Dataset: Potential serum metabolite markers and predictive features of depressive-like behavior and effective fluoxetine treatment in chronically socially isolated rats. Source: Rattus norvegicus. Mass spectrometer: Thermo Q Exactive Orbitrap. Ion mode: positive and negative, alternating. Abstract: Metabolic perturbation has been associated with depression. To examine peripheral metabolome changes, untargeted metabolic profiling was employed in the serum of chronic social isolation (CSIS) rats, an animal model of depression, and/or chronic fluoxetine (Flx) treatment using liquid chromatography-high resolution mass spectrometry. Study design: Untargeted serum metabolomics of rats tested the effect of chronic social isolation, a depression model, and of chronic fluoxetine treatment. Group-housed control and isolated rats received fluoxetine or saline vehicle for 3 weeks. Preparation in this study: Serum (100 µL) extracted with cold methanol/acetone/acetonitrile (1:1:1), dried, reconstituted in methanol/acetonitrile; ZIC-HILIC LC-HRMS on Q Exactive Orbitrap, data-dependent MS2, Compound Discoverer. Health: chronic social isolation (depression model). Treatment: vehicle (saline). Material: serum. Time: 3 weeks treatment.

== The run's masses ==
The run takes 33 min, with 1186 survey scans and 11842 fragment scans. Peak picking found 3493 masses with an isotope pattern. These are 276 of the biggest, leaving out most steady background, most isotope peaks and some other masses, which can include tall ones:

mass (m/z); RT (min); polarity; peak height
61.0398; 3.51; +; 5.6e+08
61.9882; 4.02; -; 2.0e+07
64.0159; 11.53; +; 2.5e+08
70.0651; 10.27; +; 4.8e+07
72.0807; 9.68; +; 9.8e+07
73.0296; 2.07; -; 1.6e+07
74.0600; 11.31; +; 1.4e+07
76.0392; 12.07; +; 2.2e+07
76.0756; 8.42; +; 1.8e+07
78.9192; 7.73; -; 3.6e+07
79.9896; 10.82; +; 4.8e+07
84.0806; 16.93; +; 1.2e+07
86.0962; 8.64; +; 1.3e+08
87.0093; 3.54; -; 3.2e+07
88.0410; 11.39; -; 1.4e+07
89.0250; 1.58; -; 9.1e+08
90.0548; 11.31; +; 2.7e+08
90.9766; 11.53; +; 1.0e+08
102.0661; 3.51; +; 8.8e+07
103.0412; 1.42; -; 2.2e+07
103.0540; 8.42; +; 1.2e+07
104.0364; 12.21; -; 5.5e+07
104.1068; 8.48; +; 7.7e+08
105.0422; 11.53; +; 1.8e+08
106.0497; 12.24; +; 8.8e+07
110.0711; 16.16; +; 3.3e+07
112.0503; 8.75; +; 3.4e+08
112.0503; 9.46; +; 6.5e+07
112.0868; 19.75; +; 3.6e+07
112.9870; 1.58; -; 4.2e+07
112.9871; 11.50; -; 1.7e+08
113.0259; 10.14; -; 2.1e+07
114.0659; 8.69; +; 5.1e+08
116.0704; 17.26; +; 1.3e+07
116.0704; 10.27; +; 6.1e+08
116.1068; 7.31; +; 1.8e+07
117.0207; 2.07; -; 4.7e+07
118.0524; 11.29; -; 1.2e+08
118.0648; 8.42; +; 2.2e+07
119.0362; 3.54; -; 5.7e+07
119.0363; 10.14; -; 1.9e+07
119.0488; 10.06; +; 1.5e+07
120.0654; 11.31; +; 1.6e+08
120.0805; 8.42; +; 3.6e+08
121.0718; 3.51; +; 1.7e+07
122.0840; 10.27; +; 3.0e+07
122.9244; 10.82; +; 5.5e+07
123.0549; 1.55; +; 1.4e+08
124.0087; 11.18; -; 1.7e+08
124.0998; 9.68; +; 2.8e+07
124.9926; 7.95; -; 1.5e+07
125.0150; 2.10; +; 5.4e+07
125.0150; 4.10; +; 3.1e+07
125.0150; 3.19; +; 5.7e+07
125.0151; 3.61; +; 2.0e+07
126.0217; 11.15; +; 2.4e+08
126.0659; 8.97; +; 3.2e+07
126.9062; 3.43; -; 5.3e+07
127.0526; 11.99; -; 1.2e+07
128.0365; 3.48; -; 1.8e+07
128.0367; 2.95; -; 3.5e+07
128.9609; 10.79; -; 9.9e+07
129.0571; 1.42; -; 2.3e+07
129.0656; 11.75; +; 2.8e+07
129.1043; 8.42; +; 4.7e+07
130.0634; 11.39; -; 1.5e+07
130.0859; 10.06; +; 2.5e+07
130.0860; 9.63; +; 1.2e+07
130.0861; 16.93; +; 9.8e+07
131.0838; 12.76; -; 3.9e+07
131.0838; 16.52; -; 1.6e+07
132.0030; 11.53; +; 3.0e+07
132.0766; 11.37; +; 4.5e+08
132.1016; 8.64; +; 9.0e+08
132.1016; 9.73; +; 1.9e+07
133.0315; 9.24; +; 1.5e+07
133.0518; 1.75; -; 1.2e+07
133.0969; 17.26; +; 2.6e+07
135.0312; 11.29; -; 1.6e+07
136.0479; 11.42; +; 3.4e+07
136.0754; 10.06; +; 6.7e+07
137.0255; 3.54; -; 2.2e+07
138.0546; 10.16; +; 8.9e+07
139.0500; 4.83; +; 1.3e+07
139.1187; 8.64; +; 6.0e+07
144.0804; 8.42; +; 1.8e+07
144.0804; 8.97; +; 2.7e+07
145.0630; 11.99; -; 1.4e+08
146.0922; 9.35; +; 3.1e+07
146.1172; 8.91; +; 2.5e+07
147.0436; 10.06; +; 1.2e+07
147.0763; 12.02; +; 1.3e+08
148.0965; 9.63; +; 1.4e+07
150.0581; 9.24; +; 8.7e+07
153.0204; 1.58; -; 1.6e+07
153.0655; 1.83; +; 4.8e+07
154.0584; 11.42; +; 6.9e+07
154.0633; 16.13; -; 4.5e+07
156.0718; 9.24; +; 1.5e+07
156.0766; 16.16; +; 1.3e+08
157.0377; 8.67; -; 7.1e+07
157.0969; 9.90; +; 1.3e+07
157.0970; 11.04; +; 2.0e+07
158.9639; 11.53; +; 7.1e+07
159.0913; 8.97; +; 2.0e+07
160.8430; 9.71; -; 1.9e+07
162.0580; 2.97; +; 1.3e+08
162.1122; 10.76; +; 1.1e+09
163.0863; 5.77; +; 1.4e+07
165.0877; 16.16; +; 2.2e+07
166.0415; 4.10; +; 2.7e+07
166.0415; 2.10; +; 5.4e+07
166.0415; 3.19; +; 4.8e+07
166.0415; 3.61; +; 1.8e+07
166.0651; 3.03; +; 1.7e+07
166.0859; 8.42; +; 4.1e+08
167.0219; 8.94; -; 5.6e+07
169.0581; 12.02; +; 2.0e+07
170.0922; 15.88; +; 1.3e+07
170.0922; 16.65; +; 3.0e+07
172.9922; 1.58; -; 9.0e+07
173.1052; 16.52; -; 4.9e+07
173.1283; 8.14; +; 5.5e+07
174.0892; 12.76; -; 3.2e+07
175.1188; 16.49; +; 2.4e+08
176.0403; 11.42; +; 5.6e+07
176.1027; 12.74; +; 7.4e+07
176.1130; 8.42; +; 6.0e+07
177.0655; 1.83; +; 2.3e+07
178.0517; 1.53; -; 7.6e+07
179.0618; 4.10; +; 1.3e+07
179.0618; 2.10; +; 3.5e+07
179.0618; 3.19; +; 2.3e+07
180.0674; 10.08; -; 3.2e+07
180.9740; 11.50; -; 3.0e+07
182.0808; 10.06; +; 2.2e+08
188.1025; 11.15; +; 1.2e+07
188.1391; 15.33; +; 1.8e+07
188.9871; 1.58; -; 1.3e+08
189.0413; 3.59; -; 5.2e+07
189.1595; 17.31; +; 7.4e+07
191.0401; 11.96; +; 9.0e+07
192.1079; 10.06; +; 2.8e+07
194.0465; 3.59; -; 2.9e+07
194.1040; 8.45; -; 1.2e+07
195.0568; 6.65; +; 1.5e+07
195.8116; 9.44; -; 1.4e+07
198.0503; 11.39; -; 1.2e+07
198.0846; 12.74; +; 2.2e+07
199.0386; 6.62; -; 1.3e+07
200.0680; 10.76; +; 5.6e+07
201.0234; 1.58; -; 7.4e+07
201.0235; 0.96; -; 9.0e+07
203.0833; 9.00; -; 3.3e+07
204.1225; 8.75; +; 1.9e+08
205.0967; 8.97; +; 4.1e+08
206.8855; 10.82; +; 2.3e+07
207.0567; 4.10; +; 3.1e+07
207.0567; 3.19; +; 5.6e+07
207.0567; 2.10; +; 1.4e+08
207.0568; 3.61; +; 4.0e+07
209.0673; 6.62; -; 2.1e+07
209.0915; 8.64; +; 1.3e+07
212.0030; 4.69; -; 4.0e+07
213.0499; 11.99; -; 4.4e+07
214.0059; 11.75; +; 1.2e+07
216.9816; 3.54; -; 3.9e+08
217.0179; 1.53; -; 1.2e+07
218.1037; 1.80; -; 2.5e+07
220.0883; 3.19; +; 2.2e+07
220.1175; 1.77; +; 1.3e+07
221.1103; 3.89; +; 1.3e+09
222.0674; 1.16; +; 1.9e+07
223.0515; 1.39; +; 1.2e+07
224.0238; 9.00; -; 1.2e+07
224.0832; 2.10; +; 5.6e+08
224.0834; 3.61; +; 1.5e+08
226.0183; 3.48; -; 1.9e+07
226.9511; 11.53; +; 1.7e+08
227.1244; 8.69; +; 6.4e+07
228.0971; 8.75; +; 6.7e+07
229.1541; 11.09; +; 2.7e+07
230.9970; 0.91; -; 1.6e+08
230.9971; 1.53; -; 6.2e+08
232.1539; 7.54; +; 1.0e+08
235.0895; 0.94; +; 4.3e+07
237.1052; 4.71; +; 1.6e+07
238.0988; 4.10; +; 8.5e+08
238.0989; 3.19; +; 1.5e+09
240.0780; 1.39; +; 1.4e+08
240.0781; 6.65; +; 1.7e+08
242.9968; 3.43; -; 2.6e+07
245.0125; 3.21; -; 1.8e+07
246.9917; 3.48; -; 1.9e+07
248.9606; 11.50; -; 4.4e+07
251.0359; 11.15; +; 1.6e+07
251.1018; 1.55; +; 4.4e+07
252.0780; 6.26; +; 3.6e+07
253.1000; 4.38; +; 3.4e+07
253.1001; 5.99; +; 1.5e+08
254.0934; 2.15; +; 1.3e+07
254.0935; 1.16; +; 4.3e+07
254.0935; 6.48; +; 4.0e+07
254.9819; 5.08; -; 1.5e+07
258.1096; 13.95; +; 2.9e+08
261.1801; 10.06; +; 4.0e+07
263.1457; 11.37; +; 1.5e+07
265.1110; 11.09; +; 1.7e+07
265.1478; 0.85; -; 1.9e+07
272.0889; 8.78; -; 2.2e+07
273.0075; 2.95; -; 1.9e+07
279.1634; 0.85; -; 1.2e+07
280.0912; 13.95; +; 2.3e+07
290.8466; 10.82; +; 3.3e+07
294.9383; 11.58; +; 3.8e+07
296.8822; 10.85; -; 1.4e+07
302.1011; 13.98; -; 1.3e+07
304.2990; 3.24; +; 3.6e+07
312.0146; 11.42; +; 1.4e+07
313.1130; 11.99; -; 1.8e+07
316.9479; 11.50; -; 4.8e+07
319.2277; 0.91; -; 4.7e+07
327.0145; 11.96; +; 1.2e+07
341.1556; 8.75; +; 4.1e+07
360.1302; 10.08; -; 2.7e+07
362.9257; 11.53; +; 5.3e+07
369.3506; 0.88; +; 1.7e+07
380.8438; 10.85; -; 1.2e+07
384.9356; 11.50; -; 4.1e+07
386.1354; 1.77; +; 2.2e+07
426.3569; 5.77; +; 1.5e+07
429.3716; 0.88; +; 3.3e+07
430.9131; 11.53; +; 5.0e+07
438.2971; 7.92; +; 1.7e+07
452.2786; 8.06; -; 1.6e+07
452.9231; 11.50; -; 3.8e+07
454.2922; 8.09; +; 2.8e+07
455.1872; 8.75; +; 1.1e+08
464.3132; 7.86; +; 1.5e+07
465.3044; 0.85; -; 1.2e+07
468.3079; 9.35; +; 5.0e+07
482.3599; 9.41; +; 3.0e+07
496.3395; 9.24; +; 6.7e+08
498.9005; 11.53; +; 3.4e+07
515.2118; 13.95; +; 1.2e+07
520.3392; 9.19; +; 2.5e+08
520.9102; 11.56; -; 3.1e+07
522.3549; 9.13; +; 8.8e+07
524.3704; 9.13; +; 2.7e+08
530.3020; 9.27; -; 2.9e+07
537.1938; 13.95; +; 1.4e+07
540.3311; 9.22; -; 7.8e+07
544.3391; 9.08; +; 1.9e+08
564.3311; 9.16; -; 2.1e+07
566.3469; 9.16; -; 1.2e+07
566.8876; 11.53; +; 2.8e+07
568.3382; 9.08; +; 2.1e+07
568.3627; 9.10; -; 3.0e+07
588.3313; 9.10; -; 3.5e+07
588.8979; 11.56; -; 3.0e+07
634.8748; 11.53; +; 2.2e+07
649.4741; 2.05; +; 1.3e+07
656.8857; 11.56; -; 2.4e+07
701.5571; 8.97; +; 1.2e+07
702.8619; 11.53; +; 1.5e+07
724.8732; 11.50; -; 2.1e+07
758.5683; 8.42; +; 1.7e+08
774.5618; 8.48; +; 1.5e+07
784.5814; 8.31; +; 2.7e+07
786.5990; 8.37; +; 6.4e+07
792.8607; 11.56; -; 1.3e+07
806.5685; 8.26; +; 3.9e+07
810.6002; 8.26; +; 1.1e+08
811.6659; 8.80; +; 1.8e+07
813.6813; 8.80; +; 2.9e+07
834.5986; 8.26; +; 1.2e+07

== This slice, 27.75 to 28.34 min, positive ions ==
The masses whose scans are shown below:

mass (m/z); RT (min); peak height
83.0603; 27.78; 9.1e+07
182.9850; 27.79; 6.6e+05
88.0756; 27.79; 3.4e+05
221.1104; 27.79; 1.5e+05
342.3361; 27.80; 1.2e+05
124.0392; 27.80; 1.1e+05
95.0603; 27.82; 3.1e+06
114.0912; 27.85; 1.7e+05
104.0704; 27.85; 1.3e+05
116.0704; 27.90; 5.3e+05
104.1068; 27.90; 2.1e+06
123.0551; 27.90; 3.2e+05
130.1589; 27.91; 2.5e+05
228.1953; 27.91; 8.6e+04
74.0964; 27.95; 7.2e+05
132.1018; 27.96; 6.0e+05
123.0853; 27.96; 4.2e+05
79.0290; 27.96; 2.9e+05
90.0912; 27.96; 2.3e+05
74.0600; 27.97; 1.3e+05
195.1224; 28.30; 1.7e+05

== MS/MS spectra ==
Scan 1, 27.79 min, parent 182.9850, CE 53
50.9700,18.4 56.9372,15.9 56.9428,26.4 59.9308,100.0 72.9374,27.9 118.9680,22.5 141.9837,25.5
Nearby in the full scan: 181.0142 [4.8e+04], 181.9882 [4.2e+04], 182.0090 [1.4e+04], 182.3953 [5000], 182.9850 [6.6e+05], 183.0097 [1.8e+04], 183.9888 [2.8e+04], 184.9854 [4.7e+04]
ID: Reads as inorganic or metal-containing ion. (p = 0.80)

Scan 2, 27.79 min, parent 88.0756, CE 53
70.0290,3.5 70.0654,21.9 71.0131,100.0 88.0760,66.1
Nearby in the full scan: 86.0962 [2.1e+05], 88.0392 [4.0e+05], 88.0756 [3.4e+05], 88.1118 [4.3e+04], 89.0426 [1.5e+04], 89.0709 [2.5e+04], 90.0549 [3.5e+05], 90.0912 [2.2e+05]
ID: C4H10NO+; most likely C4H9NO as [M+H]+. No structure assigned. The spectrum may be mixed.

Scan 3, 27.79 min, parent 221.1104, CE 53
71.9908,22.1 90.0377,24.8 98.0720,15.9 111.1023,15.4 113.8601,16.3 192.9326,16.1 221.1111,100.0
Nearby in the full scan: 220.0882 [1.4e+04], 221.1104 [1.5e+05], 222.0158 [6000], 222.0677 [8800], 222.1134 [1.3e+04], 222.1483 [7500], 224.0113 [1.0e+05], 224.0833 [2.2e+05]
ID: [M+H]+ of C12H16N2S; best candidate, uncertain: Xylazine, Cc1cccc(C)c1NC1=NCCCS1.

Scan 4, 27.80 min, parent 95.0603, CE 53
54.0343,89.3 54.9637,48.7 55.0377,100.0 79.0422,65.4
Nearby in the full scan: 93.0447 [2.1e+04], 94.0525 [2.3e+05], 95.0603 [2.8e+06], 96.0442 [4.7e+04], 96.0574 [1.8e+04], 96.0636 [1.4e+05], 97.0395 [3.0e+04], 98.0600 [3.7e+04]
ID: Ion formula C5H7N2+; adduct and structure open. (p = 1.00).
Annotated peaks:
- 54.0343 C3H4N+ (C2H3N lost)
- 79.0422 C5H5N+•

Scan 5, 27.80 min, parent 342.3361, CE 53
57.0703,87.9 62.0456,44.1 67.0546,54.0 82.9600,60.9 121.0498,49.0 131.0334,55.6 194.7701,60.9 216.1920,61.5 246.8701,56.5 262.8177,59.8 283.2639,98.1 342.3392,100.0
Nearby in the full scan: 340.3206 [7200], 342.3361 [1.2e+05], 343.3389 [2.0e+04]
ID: Ion formula probably C21H44NO2+. Much of the strong signal is not assigned to this ion.

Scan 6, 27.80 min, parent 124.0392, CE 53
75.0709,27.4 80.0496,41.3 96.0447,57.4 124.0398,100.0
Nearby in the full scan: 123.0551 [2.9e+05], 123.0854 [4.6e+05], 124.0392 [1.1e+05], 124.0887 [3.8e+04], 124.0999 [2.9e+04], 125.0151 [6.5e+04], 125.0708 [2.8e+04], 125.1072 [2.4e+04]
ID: C6H6NO2+; most likely C6H5NO2 as [M+H]+. No structure assigned. (p = 0.77).
Annotated peaks:
- 80.0496 C5H6N+ (CO2 lost)
- 96.0447 C5H6NO+ (CO lost)
- 124.0398 C6H6NO2+ (precursor)
Chance of each structure for C6H5NO2 [M+H]+:
- nicotinic acid, O=C(O)c1cccnc1, p=48%
- Isonicotinic acid, O=C(O)c1ccncc1, p=22%
- Picolinic acid, O=C(O)c1ccccn1, p=4%
- not listed, p=26%

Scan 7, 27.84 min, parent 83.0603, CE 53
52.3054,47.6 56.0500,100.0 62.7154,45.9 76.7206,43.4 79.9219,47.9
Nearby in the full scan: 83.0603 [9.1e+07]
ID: Ion formula C4H7N2+; adduct and structure open. This scan alone may not settle the call. Much of the strong signal is not assigned to this ion.

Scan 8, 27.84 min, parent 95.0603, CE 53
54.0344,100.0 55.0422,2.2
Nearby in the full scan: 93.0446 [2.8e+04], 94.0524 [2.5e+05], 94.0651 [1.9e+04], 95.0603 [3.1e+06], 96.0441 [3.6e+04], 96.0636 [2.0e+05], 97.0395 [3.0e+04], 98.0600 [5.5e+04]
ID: Ion formula C5H7N2+; adduct and structure open. (p = 1.00).
Annotated peaks:
- 54.0344 C3H4N+ (C2H3N lost)

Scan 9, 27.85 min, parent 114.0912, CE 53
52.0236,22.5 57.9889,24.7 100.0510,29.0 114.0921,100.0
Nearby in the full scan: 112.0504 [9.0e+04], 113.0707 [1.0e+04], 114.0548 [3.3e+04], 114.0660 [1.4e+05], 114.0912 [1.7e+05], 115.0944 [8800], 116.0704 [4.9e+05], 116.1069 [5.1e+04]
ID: Ion formula C6H12NO+; adduct and structure open. The spectrum may be mixed.

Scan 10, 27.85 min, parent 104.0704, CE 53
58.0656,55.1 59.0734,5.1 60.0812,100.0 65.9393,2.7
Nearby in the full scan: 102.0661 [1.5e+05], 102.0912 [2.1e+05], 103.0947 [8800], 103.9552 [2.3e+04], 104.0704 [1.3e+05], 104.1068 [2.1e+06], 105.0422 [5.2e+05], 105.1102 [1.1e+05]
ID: C4H10NO2+; most likely C4H9NO2 as [M+H]+. No structure assigned. (p = 0.74) The spectrum may be mixed.
Annotated peaks:
- 58.0656 C3H8N+ (CH2O2 lost)
- 60.0812 C3H10N+ (CO2 lost)

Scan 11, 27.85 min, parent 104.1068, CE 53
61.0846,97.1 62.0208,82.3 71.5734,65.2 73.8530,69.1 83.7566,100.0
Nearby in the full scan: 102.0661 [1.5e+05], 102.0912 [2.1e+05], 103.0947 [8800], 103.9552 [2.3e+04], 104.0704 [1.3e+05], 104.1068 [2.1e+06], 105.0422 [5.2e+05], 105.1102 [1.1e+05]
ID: Ion formula C5H14NO+; adduct and structure open. This scan alone may not settle the call. Much of the strong signal is not assigned to this ion.

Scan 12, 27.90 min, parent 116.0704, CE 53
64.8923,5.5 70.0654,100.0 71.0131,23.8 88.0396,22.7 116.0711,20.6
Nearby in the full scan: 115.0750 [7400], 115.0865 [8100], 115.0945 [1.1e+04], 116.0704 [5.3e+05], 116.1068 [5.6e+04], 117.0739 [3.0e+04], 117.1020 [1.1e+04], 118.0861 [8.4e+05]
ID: [M+H]+ of C5H9NO2; best candidate, uncertain: Proline, O=C(O)C1CCCN1. (p = 0.59). Class: Carboxylic acids and derivatives.
Annotated peaks:
- 70.0654 C4H8N+ (CH2O2 lost)
- 71.0131 C3H3O2+ (C2H7N lost)
- 88.0396 C3H6NO2+ (C2H4 lost)
- 116.0711 C5H10NO2+ (precursor)
Chance of each structure for C5H9NO2 [M+H]+:
- Proline, O=C(O)C1CCCN1, p=59%
- not listed, p=41%

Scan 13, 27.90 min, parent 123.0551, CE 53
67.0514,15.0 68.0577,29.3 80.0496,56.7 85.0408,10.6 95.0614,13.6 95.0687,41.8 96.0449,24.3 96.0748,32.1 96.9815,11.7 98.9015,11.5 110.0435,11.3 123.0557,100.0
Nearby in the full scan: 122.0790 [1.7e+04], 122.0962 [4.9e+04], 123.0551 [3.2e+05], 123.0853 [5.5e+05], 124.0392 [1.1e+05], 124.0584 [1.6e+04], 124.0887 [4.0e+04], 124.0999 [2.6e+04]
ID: C6H6N2O, seen as [M+H]+; assigned to Nicotinamide, NC(=O)c1cccnc1. The spectrum may be mixed.

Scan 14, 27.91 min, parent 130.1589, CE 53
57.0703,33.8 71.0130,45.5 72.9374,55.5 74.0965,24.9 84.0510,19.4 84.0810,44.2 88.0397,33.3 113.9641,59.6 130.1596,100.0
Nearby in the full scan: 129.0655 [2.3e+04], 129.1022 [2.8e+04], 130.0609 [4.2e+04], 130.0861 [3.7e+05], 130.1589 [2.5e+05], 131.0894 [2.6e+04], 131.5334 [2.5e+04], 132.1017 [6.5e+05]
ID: Ion formula probably C8H20N+. Much of the strong signal is not assigned to this ion. The spectrum may be mixed.

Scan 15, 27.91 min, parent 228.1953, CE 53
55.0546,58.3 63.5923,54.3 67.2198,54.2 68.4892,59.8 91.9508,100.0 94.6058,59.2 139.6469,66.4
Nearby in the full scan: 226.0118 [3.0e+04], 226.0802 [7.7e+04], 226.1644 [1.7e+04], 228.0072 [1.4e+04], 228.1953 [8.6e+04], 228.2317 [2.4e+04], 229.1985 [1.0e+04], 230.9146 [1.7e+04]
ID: Ion formula C13H26NO2+; adduct and structure open. Much of the strong signal is not assigned to this ion.

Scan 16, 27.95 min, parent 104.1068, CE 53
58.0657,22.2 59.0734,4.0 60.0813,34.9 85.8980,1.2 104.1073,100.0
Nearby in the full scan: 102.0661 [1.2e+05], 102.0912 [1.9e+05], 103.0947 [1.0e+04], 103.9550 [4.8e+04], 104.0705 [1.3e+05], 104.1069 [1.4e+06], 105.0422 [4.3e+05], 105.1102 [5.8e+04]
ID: [M]+ of C5H14NO; best candidate, uncertain: Choline, C[N+](C)(C)CCO. (p = 0.67). Class: Organonitrogen compounds.
Annotated peaks:
- 58.0657 C3H8N+ (C2H6O lost)
- 60.0813 C3H10N+ (C2H4O lost)
- 104.1073 C5H14NO+ (precursor)
Chance of each structure for C5H14NO [M]+:
- Choline, C[N+](C)(C)CCO, p=67%
- not listed, p=33%

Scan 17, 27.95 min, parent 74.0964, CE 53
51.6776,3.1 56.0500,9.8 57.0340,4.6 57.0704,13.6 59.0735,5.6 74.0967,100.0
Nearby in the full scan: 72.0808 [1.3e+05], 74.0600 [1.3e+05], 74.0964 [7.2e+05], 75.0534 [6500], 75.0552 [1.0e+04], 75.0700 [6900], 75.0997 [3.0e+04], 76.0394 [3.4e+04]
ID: C4H12N+; most likely C4H11N as [M+H]+. No structure assigned. (p = 0.98).
Annotated peaks:
- 57.0704 C4H9+ (NH3 lost)
- 74.0967 C4H12N+ (precursor)
Chance of each structure for C4H11N [M+H]+:
- N-Butylamine, CCCCN, p=39%
- Isobutylamine, CC(C)CN, p=8%
- Diethylamine, CCNCC, p=3%
- not listed, p=50%

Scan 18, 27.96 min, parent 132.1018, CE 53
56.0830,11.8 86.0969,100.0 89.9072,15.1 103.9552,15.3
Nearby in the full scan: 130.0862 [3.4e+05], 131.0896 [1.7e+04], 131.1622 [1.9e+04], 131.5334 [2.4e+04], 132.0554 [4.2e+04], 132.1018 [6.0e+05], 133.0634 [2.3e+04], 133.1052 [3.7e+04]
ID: C6H14NO2+; most likely C6H13NO2 as [M+H]+. No structure assigned. (p = 0.77). Class: Carboxylic acids and derivatives.
Annotated peaks:
- 86.0969 C5H12N+ (CH2O2 lost)
Chance of each structure for C6H13NO2 [M+H]+:
- Isoleucine, CCC(C)C(N)C(=O)O, p=27%
- Leucine, CC(C)CC(N)C(=O)O, p=5%
- not listed, p=68%

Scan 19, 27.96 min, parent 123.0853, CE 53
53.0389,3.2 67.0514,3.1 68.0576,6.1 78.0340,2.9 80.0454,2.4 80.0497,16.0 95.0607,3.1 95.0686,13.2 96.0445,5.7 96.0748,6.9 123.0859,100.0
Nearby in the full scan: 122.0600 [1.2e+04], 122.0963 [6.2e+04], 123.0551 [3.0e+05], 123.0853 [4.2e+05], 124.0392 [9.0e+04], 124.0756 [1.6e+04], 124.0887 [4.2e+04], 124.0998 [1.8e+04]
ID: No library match. Formula: undetermined. Precursor loses HCN to 96.0748.

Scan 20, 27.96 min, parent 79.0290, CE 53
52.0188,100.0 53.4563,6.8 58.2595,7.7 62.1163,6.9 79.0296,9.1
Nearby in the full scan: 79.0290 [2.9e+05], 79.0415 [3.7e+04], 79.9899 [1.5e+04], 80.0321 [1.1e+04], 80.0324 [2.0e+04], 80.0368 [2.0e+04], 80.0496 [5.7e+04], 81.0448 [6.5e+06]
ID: C4H3N2+; most likely C4H2N2 as [M+H]+. No structure assigned. This scan alone may not settle the call. (p = 0.78).
Annotated peaks:
- 52.0188 C3H2N+ (HCN lost)
- 79.0296 C4H3N2+ (precursor)

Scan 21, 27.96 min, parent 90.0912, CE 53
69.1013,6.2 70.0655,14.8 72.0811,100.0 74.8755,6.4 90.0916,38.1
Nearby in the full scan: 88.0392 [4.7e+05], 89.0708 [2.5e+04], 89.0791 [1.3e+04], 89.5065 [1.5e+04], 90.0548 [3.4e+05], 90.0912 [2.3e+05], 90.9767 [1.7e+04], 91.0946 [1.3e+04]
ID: Ion formula probably C4H12NO+. (p = 0.67) The spectrum may be mixed.
Annotated peaks:
- 72.0811 C4H10N+ (H2O lost)
- 90.0916 C4H12NO+ (precursor)
Chance of each structure for C4H11NO [M+H]+:
- Dimethylethanolamine, CN(C)CCO, p=18%
- 2-(ethylamino)ethanol, CCNCCO, p=4%
- not listed, p=78%

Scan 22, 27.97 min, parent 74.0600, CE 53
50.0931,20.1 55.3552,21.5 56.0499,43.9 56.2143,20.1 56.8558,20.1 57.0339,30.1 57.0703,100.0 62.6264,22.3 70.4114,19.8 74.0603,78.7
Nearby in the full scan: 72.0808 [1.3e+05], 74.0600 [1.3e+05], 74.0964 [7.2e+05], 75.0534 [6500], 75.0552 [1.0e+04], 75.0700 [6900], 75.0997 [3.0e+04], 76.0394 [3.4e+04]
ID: C3H8NO+; most likely C3H7NO as [M+H]+. No structure assigned. The spectrum may be mixed.

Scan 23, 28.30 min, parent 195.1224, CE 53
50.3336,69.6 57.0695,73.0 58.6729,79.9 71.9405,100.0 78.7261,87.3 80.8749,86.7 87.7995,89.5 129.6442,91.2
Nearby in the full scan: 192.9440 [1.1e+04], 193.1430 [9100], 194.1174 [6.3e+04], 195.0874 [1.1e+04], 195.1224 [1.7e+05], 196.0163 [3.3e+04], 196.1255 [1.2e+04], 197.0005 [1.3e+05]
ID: Ion formula probably C8H19O5+. Much of the strong signal is not assigned to this ion.

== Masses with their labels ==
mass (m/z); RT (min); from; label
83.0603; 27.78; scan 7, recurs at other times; probably C4H7N2+ (the spectrum may be mixed) (perhaps background, or a peak's tail)
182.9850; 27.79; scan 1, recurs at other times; probably an inorganic or metal-containing ion (perhaps background, or a peak's tail)
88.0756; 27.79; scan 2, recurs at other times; probably C4H9NO [M+H]+ (the spectrum may be mixed) (perhaps background, or a peak's tail)
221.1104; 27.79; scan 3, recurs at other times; tentatively Xylazine, C12H16N2S [M+H]+ (perhaps background, or a peak's tail)
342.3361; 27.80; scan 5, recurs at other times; tentatively C21H44NO2+ (the spectrum may be mixed) (perhaps background, or a peak's tail)
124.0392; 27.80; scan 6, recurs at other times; probably C6H5NO2 [M+H]+ (perhaps background, or a peak's tail)
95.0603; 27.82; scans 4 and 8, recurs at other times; C5H7N2+ (perhaps background, or a peak's tail)
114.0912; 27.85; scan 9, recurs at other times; probably C6H12NO+ (the spectrum may be mixed) (perhaps background, or a peak's tail)
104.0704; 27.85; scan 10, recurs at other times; probably C4H9NO2 [M+H]+ (the spectrum may be mixed) (perhaps background, or a peak's tail)
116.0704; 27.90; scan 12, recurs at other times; tentatively Proline, C5H9NO2 [M+H]+ (perhaps background, or a peak's tail)
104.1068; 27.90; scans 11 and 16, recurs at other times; tentatively Choline, C5H14NO [M]+ (perhaps background, or a peak's tail)
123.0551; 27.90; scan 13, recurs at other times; likely Nicotinamide, C6H6N2O [M+H]+ (the spectrum may be mixed) (perhaps background, or a peak's tail)
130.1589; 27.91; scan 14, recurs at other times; tentatively C8H20N+ (the spectrum may be mixed) (perhaps background, or a peak's tail)
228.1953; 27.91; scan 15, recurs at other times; probably C13H26NO2+ (the spectrum may be mixed) (perhaps background, or a peak's tail)
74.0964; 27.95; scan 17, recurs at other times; probably C4H11N [M+H]+ (perhaps background, or a peak's tail)
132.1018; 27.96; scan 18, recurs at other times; probably C6H13NO2 [M+H]+ (perhaps background, or a peak's tail)
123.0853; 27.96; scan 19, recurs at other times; no label (perhaps background, or a peak's tail)
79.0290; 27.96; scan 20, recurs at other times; probably C4H2N2 [M+H]+ (perhaps background, or a peak's tail)
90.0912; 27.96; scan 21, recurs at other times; tentatively C4H12NO+ (the spectrum may be mixed) (perhaps background, or a peak's tail)
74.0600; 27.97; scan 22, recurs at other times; probably C3H7NO [M+H]+ (the spectrum may be mixed) (perhaps background, or a peak's tail)
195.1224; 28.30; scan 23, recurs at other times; tentatively C8H19O5+ (the spectrum may be mixed) (perhaps background, or a peak's tail)